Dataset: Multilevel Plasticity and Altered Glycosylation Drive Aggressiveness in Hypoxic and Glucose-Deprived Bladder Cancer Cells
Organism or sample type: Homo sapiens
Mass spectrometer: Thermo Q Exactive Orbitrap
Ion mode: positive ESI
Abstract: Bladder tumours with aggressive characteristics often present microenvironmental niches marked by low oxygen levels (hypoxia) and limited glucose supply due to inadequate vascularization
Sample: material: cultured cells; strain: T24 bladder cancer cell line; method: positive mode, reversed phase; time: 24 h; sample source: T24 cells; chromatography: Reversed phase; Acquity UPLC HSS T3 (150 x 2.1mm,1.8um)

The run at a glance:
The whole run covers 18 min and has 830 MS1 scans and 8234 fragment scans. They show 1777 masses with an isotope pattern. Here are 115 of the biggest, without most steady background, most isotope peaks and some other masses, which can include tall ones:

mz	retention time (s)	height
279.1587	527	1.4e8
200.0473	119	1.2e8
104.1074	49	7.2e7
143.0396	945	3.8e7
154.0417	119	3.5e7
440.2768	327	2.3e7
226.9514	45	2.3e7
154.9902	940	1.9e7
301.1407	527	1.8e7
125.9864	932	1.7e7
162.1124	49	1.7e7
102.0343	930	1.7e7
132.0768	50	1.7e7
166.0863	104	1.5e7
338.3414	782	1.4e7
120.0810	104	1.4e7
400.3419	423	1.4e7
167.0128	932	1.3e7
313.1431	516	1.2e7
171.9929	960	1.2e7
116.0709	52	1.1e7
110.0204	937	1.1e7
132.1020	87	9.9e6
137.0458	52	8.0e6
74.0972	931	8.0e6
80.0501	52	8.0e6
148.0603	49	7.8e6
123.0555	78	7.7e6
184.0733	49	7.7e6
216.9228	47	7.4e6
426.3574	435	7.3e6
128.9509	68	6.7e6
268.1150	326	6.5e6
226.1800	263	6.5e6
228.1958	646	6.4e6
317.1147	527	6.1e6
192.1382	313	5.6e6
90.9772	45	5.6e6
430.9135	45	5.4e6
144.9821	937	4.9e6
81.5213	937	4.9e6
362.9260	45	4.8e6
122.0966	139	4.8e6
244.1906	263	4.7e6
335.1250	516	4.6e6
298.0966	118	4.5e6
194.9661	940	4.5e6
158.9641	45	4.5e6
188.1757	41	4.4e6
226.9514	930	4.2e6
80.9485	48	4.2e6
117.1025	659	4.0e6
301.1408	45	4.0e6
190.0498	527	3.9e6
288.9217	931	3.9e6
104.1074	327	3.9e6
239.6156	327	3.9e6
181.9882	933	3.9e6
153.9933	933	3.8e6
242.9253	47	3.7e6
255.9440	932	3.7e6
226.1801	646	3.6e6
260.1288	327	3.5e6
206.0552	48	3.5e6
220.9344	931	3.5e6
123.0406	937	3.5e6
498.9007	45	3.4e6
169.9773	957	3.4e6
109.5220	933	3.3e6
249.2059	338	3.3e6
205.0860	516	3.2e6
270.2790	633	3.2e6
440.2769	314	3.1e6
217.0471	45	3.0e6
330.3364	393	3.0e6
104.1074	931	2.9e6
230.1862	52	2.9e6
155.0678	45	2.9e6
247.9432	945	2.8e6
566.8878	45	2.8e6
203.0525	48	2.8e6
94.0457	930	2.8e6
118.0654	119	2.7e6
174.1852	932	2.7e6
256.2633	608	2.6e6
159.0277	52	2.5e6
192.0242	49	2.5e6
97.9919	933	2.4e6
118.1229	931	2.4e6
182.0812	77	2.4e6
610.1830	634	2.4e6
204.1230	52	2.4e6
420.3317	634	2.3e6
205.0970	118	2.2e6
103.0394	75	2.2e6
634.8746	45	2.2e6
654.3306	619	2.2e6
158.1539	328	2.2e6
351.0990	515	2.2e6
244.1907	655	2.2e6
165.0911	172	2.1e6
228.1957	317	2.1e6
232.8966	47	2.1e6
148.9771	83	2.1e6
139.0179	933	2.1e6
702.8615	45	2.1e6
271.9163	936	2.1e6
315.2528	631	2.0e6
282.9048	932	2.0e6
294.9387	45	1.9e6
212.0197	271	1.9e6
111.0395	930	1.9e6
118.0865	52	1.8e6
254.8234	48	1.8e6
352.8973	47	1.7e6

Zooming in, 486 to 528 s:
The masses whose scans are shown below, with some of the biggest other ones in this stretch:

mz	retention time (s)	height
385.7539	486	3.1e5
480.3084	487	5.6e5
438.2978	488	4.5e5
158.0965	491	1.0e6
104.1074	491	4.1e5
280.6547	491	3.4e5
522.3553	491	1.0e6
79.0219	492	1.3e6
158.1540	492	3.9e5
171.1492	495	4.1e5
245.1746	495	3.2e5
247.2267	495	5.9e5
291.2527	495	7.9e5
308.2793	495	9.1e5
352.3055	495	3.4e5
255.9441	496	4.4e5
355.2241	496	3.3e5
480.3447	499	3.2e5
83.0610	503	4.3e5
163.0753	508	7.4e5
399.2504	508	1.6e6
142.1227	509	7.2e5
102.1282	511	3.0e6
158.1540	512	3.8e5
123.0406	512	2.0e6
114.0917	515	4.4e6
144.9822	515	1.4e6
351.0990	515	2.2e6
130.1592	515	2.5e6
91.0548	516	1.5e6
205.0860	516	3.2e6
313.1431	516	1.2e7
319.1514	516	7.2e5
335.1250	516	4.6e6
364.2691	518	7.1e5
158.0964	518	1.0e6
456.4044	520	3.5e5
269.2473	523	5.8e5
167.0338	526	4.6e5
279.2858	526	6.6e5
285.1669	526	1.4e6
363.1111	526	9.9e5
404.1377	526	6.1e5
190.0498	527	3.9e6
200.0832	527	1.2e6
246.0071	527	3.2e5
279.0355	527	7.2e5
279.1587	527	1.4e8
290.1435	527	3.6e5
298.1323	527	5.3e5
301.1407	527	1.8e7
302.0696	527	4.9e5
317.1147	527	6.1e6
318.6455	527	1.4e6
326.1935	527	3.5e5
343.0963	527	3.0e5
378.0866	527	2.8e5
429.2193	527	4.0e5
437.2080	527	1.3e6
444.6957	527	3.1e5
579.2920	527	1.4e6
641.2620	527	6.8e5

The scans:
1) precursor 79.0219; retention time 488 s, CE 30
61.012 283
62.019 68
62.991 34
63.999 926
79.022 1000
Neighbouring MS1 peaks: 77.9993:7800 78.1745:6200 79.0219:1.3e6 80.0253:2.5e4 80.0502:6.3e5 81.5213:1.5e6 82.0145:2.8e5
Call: Ion formula probably C2H7OS+.
Possible structures for C2H6OS [M+H]+ (probability): 0.41 Dimethyl sulfoxide, C[S+](C)[O-]; 0.04 2-Mercaptoethanol, OCCS; 0.55 not listed
Peaks: 61.012 C2H5S+; 79.022 C2H7OS+ precursor

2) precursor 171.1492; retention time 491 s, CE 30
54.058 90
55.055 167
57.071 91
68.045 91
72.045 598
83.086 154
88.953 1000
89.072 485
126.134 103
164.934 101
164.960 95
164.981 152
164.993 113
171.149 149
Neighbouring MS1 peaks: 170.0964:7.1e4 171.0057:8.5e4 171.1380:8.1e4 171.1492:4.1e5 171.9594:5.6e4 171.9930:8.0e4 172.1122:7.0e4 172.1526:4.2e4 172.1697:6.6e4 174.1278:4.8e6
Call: Tentatively 3-Cyclohexyl-1,1-dimethylurea, CN(C)C(=O)NC1CCCCC1 (C9H18N2O, [M+H]+).

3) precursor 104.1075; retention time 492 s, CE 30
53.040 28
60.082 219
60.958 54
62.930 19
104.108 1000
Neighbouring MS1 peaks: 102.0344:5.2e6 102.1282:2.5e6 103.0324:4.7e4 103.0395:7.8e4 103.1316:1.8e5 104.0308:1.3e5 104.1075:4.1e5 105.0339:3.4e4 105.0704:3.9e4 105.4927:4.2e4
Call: Likely Choline, C[N+](C)(C)CCO (C5H14NO, [M]+). This scan alone may not settle the call.
Possible structures for C5H14NO [M]+ (probability): 0.85 Choline, C[N+](C)(C)CCO; 0.15 not listed
Peaks: 53.040 C4H5+; 60.082 C3H10N+ protonated trimethylamine; 104.108 C5H14NO+ precursor

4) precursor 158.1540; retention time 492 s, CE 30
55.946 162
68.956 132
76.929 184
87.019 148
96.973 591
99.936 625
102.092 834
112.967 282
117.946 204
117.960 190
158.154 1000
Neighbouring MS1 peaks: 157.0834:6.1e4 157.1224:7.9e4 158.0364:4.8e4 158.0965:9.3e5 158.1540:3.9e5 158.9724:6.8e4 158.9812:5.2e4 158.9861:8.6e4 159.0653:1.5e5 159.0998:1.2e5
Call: Likely formula C9H19NO ([M+H]+, ion C9H20NO+). The spectrum may be mixed.

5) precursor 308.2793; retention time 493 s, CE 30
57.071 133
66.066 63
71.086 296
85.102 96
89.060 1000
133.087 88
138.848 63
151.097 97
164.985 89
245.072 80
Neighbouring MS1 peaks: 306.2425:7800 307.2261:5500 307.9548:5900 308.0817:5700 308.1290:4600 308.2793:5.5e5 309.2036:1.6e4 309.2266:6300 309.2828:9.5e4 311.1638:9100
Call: Likely formula C16H34O4 ([M+NH4]+, ion C16H38NO4+).
Possible structures for C16H34O4 [M+NH4]+ (probability): 0.48 2-[2-(2-decoxyethoxy)ethoxy]ethanol, CCCCCCCCCCOCCOCCOCCO; 0.52 not listed
Peaks: 57.071 C4H9+; 71.086 C5H11+; 85.102 C6H13+; 151.097 C6H15O4+

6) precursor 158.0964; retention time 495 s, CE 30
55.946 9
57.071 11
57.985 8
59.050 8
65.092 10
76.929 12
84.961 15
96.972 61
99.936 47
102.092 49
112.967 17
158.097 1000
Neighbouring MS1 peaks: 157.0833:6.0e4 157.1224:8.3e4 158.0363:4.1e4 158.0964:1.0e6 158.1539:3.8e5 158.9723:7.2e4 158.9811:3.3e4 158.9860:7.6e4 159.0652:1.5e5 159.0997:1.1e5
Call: Ion formula C11H12N+; adduct and structure open. May be an in-source fragment.

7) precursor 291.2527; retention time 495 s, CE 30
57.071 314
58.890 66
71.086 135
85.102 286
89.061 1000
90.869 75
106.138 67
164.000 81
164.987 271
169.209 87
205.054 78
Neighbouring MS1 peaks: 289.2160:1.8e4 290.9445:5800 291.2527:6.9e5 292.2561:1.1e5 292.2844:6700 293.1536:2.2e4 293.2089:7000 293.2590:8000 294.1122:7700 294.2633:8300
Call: Comes out with scan 5, and the two masses fit one molecule, C16H34O4, as [M+NH4]+ there and [M+H]+ here. Tentatively 2-[2-(2-decoxyethoxy)ethoxy]ethanol, CCCCCCCCCCOCCOCCOCCO or a related isomer (C16H34O4, [M+H]+).
Peaks: 57.071 C4H9+; 71.086 C5H11+; 85.102 C6H13+

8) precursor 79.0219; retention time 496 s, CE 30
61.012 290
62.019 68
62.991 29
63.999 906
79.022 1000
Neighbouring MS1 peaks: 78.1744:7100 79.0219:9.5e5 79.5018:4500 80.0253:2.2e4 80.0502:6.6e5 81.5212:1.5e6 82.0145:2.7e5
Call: Ion formula probably C2H7OS+.
Possible structures for C2H6OS [M+H]+ (probability): 0.41 Dimethyl sulfoxide, C[S+](C)[O-]; 0.04 2-Mercaptoethanol, OCCS; 0.55 not listed
Peaks: 61.012 C2H5S+; 79.022 C2H7OS+ precursor

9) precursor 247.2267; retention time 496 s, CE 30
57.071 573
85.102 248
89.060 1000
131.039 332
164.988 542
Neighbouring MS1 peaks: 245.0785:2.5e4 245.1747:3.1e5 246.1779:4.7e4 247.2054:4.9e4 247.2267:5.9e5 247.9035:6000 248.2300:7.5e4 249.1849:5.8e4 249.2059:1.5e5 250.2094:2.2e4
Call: Ion formula C14H31O3+; adduct and structure open.
Possible structures for C14H30O3 [M+H]+ (probability): 0.12 2-(2-decoxyethoxy)ethanol, CCCCCCCCCCOCCOCCO; 0.07 1-[2-(2-butoxyethoxy)ethoxy]hexane, CCCCCCOCCOCCOCCCC; 0.07 2-[2-(8-methylnonoxy)ethoxy]ethanol, CC(C)CCCCCCCOCCOCCO; 0.74 not listed
Peaks: 57.071 C4H9+; 85.102 C6H13+

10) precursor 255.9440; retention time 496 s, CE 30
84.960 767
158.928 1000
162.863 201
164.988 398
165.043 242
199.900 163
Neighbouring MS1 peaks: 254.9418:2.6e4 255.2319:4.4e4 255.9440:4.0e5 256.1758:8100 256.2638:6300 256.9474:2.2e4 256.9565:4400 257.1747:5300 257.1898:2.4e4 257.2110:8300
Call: Reads as inorganic or metal-containing ion.

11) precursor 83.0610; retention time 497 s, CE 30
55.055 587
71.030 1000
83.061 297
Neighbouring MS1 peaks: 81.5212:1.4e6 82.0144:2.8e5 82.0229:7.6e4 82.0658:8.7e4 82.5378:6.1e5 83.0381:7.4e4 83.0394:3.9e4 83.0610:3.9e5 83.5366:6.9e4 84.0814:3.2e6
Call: Ion formula probably C4H7N2+. The spectrum may be mixed.

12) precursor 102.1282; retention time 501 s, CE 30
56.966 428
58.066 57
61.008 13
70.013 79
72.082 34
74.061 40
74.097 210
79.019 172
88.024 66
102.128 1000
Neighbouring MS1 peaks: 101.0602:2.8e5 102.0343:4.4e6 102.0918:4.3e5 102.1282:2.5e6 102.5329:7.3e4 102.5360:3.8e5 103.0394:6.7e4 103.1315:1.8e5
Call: Ion formula probably C6H16N+. This spectrum alone may not be enough to confirm it. The spectrum may be mixed.

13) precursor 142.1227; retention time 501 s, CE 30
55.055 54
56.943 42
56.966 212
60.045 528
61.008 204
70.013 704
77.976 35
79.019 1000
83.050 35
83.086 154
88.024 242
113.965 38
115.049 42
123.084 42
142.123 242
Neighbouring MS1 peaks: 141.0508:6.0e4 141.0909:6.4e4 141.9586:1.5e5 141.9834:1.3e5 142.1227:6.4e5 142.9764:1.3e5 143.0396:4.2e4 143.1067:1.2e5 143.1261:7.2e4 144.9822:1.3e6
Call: Ion formula C8H16NO+; adduct and structure open. Some main peaks are unassigned, so the spectrum may be mixed.

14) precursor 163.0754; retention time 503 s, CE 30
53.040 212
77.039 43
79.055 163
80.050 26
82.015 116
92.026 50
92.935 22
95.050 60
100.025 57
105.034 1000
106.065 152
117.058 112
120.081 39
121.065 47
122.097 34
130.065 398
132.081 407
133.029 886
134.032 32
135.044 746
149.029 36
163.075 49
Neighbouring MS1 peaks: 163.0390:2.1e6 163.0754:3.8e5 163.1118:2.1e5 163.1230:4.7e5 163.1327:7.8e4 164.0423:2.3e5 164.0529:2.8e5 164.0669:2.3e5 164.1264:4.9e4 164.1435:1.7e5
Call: Ion formula C10H11O2+; adduct and structure open.
Peaks: 53.040 C4H5+; 77.039 C6H5+; 79.055 C6H7+; 95.050 C6H7O+; 105.034 C7H5O+; 121.065 C8H9O+; 133.029 C8H5O2+; 135.044 C8H7O2+; 163.075 C10H11O2+ precursor

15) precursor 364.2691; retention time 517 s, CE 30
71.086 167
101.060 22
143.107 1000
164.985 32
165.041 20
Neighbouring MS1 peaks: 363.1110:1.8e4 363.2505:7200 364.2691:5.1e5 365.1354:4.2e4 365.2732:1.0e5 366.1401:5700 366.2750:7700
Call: Likely formula C18H34O6 ([M+NH4]+, ion C18H38NO6+).
Possible structures for C18H34O6 [M+NH4]+ (probability): 0.10 CCC(CC)C(=O)OCCOCCOCCOC(=O)C(CC)CC; 0.07 CCC(C)(C)C(=O)OCCOCCOCCOC(=O)C(C)(C)CC; 0.83 not listed
Peaks: 71.086 C5H11+; 143.107 C8H15O2+

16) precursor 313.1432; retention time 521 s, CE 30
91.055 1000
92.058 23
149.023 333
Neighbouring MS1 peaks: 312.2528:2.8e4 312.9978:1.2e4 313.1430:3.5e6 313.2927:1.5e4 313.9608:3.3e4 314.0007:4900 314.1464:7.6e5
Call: [M+H]+ of C19H20O4: Benzyl butyl phthalate, CCCCOC(=O)c1ccccc1C(=O)OCc1ccccc1, or an isomer much like it.
Peaks: 91.055 C7H7+; 149.023 C8H5O3+

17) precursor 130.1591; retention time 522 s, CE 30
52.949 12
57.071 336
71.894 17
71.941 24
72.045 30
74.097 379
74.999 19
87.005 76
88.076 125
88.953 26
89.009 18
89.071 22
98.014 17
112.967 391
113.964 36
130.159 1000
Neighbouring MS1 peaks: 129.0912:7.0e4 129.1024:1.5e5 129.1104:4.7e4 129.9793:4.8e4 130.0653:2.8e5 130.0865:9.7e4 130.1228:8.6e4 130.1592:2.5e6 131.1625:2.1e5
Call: Ion formula C8H20N+; adduct and structure open.
Peaks: 57.071 C4H9+; 74.097 C4H12N+; 130.159 C8H20N+ precursor

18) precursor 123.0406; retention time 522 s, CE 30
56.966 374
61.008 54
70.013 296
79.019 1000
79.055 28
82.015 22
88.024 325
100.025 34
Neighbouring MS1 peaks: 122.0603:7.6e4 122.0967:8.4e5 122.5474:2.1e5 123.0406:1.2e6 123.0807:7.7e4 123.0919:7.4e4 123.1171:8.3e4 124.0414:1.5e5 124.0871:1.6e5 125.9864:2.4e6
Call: Probably not a sample metabolite as such: magnesium adduct ion, MgC4H7N2O+.

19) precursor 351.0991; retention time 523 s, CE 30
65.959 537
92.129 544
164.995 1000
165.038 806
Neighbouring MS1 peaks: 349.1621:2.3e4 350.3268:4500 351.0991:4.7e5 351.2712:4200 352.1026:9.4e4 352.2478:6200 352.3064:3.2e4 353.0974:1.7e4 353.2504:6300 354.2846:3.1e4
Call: Appears at about the same time as scan 16, and together they fit one molecule, C19H20O4, as [M+H]+ there and [M+K]+ here. That would make the ion C19H20KO4+.

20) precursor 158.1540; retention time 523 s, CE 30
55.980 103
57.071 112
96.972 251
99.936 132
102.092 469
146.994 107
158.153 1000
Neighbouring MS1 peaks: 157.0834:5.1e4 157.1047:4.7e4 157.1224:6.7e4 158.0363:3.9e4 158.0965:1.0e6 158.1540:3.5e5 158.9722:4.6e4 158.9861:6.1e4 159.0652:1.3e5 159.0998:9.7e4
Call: Ion formula C9H20NO+; adduct and structure open. The spectrum may be mixed.

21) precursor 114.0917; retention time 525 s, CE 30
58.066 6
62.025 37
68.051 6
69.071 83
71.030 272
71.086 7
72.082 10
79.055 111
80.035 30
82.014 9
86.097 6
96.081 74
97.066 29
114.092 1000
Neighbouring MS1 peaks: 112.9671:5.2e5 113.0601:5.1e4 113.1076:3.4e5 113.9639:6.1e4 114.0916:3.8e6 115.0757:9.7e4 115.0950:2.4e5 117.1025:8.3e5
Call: Ion formula C6H12NO+; adduct and structure open.

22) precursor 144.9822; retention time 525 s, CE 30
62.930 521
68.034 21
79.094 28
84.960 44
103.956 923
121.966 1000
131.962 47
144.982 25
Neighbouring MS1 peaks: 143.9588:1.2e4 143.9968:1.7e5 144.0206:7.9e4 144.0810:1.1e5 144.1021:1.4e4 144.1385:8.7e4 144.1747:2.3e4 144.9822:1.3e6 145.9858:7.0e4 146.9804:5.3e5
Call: Reads as inorganic or metal-containing ion.

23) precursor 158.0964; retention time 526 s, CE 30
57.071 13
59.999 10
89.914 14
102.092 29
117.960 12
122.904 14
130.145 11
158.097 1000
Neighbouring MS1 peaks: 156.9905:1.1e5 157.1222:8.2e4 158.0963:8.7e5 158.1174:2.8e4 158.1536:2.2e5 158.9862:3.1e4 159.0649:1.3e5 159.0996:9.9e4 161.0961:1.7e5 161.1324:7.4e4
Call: Ion formula probably C11H12N+. This scan alone may not settle the call.

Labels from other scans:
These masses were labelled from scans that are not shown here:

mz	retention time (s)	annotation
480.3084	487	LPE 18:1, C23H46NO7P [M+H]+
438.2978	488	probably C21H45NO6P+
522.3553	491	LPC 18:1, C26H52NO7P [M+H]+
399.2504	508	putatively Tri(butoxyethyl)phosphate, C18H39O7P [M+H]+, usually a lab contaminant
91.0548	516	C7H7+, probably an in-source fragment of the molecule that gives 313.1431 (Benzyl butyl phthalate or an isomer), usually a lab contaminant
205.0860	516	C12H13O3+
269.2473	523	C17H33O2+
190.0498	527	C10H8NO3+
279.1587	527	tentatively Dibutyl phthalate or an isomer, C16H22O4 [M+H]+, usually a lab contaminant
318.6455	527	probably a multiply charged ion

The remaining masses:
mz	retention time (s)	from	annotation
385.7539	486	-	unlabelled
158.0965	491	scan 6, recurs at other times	probably C11H12N+ (perhaps background, or a peak's tail)
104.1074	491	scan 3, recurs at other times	likely Choline, C5H14NO [M]+ (perhaps background, or a peak's tail)
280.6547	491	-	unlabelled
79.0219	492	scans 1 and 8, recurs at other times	tentatively C2H7OS+ (perhaps background, or a peak's tail)
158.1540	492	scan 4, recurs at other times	probably C9H19NO [M+H]+ (the spectrum may be mixed) (perhaps background, or a peak's tail)
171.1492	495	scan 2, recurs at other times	tentatively 3-Cyclohexyl-1,1-dimethylurea, C9H18N2O [M+H]+ (perhaps background, or a peak's tail)
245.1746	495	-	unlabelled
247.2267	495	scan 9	C14H31O3+
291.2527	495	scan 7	tentatively 2-[2-(2-decoxyethoxy)ethoxy]ethanol or an isomer, C16H34O4 [M+H]+, usually a lab contaminant
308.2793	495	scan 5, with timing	probably [M+NH4]+ of the molecule that gives 291.2527 (tentatively 2-[2-(2-decoxyethoxy)ethoxy]ethanol or an isomer), usually a lab contaminant
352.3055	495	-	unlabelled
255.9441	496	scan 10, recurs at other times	probably an inorganic or metal-containing ion (perhaps background, or a peak's tail)
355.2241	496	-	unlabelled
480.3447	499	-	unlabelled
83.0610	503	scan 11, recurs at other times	tentatively C4H7N2+ (the spectrum may be mixed) (perhaps background, or a peak's tail)
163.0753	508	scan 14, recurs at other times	C10H11O2+ (perhaps background, or a peak's tail)
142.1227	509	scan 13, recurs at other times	probably C8H16NO+ (the spectrum may be mixed) (perhaps background, or a peak's tail)
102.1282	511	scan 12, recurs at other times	tentatively C6H16N+ (the spectrum may be mixed) (perhaps background, or a peak's tail)
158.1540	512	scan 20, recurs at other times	probably C9H20NO+ (the spectrum may be mixed) (perhaps background, or a peak's tail)
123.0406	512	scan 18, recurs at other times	probably a magnesium adduct ion (perhaps background, or a peak's tail)
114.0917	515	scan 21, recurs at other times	probably C6H12NO+ (perhaps background, or a peak's tail)
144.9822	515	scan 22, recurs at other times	probably an inorganic or metal-containing ion (perhaps background, or a peak's tail)
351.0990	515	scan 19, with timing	probably [M+K]+ of the molecule that gives 313.1431 (Benzyl butyl phthalate or an isomer), usually a lab contaminant
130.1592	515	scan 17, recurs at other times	C8H20N+ (perhaps background, or a peak's tail)
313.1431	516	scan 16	Benzyl butyl phthalate or an isomer, C19H20O4 [M+H]+, usually a lab contaminant
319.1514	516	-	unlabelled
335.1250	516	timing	probably [M+Na]+ of the molecule that gives 313.1431 (Benzyl butyl phthalate or an isomer), usually a lab contaminant
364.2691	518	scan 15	probably C18H34O6 [M+NH4]+
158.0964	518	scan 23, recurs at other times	tentatively C11H12N+ (perhaps background, or a peak's tail)
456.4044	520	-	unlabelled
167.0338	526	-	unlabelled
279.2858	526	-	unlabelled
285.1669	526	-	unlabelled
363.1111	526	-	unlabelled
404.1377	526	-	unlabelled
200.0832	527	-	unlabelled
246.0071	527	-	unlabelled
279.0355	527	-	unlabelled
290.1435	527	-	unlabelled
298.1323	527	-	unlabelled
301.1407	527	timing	probably [M+Na]+ of the molecule that gives 279.1587 (tentatively Dibutyl phthalate or an isomer), usually a lab contaminant
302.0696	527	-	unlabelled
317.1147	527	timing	probably [M+K]+ of the molecule that gives 279.1587 (tentatively Dibutyl phthalate or an isomer), usually a lab contaminant
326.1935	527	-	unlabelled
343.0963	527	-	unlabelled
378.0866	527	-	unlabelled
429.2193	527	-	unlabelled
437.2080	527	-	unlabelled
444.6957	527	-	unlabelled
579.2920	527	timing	probably [2M+Na]+ of the molecule that gives 279.1587 (tentatively Dibutyl phthalate or an isomer), usually a lab contaminant
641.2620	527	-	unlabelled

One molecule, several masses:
- At 495 s, 2 masses probably come from one molecule, tentatively 2-[2-(2-decoxyethoxy)ethoxy]ethanol or an isomer (C16H34O4), usually a lab contaminant: 291.2527 [M+H]+ and 308.2793 [M+NH4]+.
- At 516 s, 4 masses probably come from one molecule, Benzyl butyl phthalate or an isomer (C19H20O4), usually a lab contaminant: 313.1431 [M+H]+, 335.1250 [M+Na]+, 351.0990 [M+K]+ and 91.0548 fragment.
- At 527 s, 4 masses probably come from one molecule, tentatively Dibutyl phthalate or an isomer (C16H22O4), usually a lab contaminant: 279.1587 [M+H]+, 301.1407 [M+Na]+, 317.1147 [M+K]+ and 579.2920 [2M+Na]+.